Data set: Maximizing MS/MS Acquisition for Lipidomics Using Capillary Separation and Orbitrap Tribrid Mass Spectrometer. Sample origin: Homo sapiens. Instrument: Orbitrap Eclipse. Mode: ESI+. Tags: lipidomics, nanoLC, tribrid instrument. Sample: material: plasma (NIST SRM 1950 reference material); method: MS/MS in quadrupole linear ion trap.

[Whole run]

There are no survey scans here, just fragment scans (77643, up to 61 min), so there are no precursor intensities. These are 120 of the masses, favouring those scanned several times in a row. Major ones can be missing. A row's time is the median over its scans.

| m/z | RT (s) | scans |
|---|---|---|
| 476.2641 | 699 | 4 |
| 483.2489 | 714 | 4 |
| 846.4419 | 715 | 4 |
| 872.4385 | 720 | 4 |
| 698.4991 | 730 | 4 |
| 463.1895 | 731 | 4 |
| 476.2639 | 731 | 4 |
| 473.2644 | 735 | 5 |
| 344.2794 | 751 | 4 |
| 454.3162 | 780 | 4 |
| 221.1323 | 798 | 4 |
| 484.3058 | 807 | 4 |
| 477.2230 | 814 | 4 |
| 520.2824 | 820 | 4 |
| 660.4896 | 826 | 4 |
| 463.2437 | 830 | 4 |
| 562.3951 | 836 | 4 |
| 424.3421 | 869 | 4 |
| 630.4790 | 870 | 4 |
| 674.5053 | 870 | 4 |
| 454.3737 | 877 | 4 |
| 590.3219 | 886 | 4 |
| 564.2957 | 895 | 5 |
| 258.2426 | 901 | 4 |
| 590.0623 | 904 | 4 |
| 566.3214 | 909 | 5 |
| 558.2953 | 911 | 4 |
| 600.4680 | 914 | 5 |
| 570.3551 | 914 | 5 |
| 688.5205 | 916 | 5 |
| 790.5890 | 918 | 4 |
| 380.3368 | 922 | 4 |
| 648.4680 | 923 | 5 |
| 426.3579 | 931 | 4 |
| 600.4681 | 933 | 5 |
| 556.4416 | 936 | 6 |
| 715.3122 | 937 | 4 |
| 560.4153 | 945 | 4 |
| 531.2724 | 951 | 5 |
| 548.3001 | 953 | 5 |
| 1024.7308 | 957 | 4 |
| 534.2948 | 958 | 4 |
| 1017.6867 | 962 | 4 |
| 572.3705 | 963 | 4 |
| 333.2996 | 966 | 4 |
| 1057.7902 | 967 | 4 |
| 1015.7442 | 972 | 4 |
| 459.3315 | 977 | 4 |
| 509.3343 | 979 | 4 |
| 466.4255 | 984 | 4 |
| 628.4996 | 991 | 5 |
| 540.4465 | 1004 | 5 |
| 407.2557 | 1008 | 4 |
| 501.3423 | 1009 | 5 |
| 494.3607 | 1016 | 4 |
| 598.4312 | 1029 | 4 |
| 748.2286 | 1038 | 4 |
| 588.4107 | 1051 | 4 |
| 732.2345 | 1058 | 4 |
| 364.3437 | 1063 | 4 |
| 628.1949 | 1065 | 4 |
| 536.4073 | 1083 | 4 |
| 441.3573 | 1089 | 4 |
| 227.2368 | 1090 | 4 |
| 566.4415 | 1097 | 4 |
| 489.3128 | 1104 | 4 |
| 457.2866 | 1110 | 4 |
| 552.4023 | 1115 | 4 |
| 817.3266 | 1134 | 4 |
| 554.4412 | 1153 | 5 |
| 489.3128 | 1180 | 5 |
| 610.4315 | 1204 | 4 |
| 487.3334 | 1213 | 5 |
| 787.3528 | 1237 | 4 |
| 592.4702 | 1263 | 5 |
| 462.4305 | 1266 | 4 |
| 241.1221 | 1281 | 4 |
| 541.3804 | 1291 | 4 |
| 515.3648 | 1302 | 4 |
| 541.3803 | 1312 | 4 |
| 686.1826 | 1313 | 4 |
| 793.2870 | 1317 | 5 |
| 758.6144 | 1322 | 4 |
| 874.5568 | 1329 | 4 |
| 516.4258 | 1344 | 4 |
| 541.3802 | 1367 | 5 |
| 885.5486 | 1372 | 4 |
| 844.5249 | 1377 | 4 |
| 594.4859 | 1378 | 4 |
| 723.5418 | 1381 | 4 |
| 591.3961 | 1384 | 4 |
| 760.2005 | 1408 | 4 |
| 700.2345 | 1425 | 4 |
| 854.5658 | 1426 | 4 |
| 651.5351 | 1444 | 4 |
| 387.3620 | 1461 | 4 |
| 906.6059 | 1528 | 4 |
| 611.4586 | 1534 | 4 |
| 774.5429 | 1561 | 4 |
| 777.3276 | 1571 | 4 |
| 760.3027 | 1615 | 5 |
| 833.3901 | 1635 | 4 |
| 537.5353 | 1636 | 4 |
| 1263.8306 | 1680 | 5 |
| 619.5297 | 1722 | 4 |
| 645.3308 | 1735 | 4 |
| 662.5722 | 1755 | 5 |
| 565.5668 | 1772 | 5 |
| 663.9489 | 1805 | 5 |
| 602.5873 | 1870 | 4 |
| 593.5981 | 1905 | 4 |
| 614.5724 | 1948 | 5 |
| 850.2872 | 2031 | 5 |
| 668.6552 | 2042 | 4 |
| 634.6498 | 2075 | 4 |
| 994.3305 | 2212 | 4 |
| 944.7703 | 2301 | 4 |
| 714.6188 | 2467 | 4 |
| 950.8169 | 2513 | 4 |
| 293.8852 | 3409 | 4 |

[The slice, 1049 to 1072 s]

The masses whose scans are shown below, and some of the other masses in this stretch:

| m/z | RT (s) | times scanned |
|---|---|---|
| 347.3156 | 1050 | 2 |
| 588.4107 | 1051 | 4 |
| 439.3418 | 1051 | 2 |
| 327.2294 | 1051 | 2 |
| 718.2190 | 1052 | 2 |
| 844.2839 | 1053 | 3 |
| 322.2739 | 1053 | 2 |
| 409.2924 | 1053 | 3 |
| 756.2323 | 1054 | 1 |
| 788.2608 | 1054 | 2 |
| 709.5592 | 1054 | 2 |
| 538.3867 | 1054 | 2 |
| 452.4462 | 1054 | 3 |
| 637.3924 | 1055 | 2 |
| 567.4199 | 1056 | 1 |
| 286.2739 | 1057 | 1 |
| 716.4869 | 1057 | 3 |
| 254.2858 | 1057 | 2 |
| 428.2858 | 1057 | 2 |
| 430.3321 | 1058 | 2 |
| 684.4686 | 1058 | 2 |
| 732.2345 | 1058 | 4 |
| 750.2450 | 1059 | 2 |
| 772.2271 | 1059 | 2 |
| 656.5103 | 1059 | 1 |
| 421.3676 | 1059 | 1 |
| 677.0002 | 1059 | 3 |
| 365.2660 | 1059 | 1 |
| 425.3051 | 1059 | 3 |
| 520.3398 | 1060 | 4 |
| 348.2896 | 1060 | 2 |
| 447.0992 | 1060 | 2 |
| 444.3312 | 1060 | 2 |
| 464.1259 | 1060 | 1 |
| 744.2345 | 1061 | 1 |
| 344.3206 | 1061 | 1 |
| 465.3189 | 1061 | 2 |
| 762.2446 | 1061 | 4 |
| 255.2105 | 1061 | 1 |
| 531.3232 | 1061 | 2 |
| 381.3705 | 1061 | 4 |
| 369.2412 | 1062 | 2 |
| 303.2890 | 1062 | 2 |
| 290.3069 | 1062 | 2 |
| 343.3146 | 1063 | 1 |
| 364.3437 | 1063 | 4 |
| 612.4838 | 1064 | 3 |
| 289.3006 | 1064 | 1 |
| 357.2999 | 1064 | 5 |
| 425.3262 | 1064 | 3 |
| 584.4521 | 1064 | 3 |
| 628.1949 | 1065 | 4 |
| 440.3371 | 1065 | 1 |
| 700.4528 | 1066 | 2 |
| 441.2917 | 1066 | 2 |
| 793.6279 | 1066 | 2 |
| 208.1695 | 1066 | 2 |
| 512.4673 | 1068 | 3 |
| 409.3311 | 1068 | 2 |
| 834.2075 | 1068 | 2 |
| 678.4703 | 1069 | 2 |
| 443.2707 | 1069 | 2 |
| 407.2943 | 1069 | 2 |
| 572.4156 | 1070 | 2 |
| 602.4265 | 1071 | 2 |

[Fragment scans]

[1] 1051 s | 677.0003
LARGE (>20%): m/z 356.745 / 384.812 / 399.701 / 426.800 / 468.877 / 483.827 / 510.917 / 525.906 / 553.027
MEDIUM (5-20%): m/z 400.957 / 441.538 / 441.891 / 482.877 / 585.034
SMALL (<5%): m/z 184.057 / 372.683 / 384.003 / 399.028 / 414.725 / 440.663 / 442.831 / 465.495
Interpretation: Likely inorganic or metal-containing ion.

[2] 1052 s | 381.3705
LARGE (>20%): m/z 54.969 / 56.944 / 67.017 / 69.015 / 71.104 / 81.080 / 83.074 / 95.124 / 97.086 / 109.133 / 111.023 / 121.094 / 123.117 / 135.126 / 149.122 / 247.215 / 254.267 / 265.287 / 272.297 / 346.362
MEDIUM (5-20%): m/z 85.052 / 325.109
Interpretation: Not annotated.

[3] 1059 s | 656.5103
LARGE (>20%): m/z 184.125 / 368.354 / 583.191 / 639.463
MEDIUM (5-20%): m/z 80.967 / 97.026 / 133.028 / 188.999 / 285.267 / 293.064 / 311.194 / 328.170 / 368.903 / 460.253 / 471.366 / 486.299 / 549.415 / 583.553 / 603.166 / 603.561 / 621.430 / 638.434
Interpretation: Ion formula probably C37H70NO8+.

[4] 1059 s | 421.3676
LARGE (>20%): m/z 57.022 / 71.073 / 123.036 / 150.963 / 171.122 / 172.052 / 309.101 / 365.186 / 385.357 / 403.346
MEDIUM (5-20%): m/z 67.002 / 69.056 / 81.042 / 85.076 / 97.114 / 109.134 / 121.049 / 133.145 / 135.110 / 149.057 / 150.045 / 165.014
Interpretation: Not annotated.

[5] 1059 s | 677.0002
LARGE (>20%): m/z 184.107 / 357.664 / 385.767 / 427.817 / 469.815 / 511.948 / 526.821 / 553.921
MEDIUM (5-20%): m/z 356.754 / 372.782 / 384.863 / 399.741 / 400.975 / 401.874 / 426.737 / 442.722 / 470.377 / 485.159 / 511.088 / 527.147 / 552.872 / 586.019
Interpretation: Likely inorganic or metal-containing ion.

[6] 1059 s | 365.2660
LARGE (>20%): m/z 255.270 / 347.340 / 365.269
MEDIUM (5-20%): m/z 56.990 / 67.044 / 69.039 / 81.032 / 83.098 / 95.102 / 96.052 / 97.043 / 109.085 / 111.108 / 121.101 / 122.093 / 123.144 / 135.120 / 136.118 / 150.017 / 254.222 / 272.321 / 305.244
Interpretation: Mass differences fit C2H4O2 to 305.244.

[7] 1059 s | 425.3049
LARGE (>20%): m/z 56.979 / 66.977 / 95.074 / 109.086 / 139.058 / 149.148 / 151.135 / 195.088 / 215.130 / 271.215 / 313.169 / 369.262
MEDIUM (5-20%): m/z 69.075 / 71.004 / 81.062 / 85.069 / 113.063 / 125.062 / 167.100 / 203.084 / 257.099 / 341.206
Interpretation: Ion formula probably C28H41O3+. A better scan would help confirm this. Much of the strong signal is not assigned to this ion.

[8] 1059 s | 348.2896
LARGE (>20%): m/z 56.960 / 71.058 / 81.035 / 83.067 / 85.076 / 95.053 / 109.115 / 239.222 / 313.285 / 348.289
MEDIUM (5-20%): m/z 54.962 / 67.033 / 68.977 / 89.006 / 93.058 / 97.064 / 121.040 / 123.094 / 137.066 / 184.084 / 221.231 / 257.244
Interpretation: Ion formula probably C22H38NO2+. Much of the strong signal is not assigned to this ion.

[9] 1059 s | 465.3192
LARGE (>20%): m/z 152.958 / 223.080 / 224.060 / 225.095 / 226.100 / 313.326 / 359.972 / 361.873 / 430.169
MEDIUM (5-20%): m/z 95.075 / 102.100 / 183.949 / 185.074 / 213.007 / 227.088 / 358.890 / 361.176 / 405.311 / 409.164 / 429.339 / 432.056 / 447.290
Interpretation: Likely siloxane background ion. A better scan would help confirm this.

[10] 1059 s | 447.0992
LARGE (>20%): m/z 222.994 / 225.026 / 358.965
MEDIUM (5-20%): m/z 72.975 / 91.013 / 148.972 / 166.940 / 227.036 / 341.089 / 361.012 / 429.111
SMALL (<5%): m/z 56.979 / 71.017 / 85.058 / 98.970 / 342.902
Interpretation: Likely siloxane background ion. A better scan would help confirm this.

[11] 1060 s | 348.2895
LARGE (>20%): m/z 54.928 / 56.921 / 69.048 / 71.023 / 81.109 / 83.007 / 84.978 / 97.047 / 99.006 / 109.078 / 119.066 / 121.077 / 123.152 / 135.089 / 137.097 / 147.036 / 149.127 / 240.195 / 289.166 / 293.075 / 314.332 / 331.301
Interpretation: Ion formula probably C22H38NO2+. Much of the strong signal is not assigned to this ion.

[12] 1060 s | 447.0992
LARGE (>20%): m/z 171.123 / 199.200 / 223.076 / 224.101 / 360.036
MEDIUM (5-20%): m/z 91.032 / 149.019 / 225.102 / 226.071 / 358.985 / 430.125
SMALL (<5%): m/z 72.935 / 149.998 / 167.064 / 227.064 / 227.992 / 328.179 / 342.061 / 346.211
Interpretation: Likely siloxane background ion. A better scan would help confirm this.

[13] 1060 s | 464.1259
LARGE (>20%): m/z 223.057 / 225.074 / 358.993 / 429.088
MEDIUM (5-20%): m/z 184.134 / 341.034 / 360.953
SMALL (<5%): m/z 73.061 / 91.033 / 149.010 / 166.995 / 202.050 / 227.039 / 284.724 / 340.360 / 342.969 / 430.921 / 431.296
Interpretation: Likely siloxane background ion. A better scan would help confirm this.

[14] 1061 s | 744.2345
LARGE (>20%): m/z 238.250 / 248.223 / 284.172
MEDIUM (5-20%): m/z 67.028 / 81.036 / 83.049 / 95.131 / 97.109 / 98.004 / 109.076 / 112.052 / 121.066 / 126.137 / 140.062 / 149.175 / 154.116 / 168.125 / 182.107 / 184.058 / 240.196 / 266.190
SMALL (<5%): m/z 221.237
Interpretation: No annotation.

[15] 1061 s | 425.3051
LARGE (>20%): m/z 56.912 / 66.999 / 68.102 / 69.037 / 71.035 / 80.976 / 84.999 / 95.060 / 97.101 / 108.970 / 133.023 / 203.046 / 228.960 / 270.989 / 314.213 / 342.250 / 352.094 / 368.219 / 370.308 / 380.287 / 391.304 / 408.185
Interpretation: Ion formula probably C28H41O3+. A better scan would help confirm this. Much of the strong signal is not assigned to this ion.

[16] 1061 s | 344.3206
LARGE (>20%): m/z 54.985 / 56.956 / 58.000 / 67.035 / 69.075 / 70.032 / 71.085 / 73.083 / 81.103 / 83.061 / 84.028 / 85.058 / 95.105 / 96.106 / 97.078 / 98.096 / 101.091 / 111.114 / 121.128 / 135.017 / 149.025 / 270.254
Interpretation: Unknown.

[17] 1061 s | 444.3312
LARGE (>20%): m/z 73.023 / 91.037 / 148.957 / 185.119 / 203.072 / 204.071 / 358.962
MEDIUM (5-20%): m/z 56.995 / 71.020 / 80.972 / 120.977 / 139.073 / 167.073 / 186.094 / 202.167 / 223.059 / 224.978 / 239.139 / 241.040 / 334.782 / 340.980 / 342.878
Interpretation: The ion is C24H46NO6+. A better scan would help confirm this. Much of the strong signal is not assigned to this ion.

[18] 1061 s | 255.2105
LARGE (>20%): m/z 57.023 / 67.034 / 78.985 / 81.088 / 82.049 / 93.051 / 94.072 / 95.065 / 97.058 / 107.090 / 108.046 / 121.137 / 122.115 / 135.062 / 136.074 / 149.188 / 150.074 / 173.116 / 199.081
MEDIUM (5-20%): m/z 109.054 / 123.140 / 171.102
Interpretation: Not annotated.

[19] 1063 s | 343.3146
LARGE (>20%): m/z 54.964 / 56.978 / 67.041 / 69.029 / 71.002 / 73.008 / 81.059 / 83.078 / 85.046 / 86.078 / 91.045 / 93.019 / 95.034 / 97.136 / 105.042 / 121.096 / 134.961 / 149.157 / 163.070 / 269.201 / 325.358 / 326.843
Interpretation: Unknown.

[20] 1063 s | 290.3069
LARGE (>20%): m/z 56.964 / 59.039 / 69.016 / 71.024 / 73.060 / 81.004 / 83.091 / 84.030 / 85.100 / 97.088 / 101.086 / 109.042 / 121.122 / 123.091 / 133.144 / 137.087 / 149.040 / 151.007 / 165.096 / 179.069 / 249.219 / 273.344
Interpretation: Unknown.

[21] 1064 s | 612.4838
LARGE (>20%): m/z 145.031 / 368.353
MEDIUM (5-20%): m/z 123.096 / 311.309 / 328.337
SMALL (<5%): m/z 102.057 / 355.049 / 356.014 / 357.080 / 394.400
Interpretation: Ion formula probably C35H66NO7+. A better scan would help confirm this.

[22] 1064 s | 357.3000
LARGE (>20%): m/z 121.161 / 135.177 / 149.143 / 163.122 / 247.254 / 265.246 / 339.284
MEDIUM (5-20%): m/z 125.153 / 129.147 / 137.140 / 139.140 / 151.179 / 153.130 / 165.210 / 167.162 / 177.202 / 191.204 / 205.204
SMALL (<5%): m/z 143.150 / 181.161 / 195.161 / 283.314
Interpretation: Ion formula probably C21H41O4+. Much of the strong signal is not assigned to this ion.

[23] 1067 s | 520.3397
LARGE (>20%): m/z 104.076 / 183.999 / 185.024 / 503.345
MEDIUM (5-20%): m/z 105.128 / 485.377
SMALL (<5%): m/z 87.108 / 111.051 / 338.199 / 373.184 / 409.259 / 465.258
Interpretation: Ion formula probably C26H51NO7P+.
Fragment ions:
- 185.024 C7H8NO3P+•
- 183.999 C3H7NO6P+

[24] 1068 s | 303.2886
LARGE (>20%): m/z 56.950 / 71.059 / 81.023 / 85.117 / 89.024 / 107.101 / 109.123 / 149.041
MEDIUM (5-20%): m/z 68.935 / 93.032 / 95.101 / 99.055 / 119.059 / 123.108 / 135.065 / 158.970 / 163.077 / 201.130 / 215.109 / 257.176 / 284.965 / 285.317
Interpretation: Not annotated.

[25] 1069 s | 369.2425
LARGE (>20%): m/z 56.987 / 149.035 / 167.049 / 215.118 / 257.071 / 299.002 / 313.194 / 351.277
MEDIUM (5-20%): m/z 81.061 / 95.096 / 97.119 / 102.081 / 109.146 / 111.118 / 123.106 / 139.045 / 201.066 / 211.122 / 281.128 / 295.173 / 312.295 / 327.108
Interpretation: Ion formula probably C24H33O3+.

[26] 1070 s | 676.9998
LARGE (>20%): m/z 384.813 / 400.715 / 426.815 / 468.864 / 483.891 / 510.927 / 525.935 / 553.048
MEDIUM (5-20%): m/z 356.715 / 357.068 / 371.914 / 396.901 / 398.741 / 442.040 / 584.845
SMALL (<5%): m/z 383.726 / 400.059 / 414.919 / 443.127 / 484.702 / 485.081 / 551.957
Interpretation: Likely inorganic or metal-containing ion.

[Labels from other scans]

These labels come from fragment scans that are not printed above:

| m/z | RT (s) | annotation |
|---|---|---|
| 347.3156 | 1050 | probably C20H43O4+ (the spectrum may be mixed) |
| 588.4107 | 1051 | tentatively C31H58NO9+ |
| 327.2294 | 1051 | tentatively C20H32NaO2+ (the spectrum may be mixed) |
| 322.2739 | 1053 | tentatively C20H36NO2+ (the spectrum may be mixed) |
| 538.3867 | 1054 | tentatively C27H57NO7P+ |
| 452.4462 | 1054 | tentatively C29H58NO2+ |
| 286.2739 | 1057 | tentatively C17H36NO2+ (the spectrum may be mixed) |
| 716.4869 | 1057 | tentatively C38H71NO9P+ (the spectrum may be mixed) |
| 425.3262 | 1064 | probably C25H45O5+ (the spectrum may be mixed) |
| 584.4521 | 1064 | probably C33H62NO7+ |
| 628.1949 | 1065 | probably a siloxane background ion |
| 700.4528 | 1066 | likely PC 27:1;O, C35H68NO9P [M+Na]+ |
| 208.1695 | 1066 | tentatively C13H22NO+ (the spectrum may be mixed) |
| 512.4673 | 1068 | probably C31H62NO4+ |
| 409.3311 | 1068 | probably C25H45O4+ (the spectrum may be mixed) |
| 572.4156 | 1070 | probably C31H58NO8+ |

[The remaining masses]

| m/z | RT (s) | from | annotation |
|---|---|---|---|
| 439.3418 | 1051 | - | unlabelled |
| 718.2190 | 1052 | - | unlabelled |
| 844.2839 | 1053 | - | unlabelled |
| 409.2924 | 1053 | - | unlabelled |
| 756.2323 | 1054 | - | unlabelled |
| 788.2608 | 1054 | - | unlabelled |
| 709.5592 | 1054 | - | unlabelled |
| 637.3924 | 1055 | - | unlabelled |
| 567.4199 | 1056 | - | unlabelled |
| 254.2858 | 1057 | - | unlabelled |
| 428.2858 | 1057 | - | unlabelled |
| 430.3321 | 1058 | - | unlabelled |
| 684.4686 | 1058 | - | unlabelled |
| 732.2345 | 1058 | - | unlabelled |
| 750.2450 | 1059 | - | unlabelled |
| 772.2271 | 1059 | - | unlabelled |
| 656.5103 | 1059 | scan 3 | tentatively C37H70NO8+ |
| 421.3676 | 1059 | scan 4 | unlabelled |
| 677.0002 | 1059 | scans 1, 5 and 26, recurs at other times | probably an inorganic or metal-containing ion (perhaps background, or a peak's tail) |
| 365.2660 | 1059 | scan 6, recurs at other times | unlabelled (perhaps background, or a peak's tail) |
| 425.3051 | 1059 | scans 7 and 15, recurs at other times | tentatively C28H41O3+ (the spectrum may be mixed) (perhaps background, or a peak's tail) |
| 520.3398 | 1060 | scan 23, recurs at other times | tentatively C26H51NO7P+ (perhaps background, or a peak's tail) |
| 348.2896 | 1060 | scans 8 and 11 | tentatively C22H38NO2+ (the spectrum may be mixed) |
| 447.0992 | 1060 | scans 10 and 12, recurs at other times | probably a siloxane background ion (perhaps background, or a peak's tail) |
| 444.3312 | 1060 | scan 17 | probably C24H46NO6+ (the spectrum may be mixed) |
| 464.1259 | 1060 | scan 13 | probably a siloxane background ion |
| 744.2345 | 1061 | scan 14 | unlabelled |
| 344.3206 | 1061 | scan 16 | unlabelled |
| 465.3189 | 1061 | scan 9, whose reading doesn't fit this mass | unlabelled |
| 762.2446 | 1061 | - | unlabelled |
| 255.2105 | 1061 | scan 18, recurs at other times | unlabelled (perhaps background, or a peak's tail) |
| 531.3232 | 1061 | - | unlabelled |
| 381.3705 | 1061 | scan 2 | unlabelled |
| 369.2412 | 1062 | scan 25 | tentatively C24H33O3+ |
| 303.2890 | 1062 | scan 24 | unlabelled |
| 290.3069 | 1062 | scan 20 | unlabelled |
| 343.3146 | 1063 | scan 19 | unlabelled |
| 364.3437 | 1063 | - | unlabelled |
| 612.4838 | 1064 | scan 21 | tentatively C35H66NO7+ |
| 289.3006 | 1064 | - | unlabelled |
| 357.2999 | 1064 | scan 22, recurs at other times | tentatively C21H41O4+ (the spectrum may be mixed) (perhaps background, or a peak's tail) |
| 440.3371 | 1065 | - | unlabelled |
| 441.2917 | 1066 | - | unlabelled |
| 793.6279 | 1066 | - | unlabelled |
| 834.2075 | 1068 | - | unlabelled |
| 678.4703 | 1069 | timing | probably [M+H]+ of the molecule that gives 700.4528 (likely PC 27:1;O) |
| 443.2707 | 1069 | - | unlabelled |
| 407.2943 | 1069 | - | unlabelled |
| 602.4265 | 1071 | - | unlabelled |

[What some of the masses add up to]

- At 1066 s, 2 masses probably come from one molecule, likely PC 27:1;O (C35H68NO9P): 700.4528 [M+Na]+ and 678.4703 [M+H]+.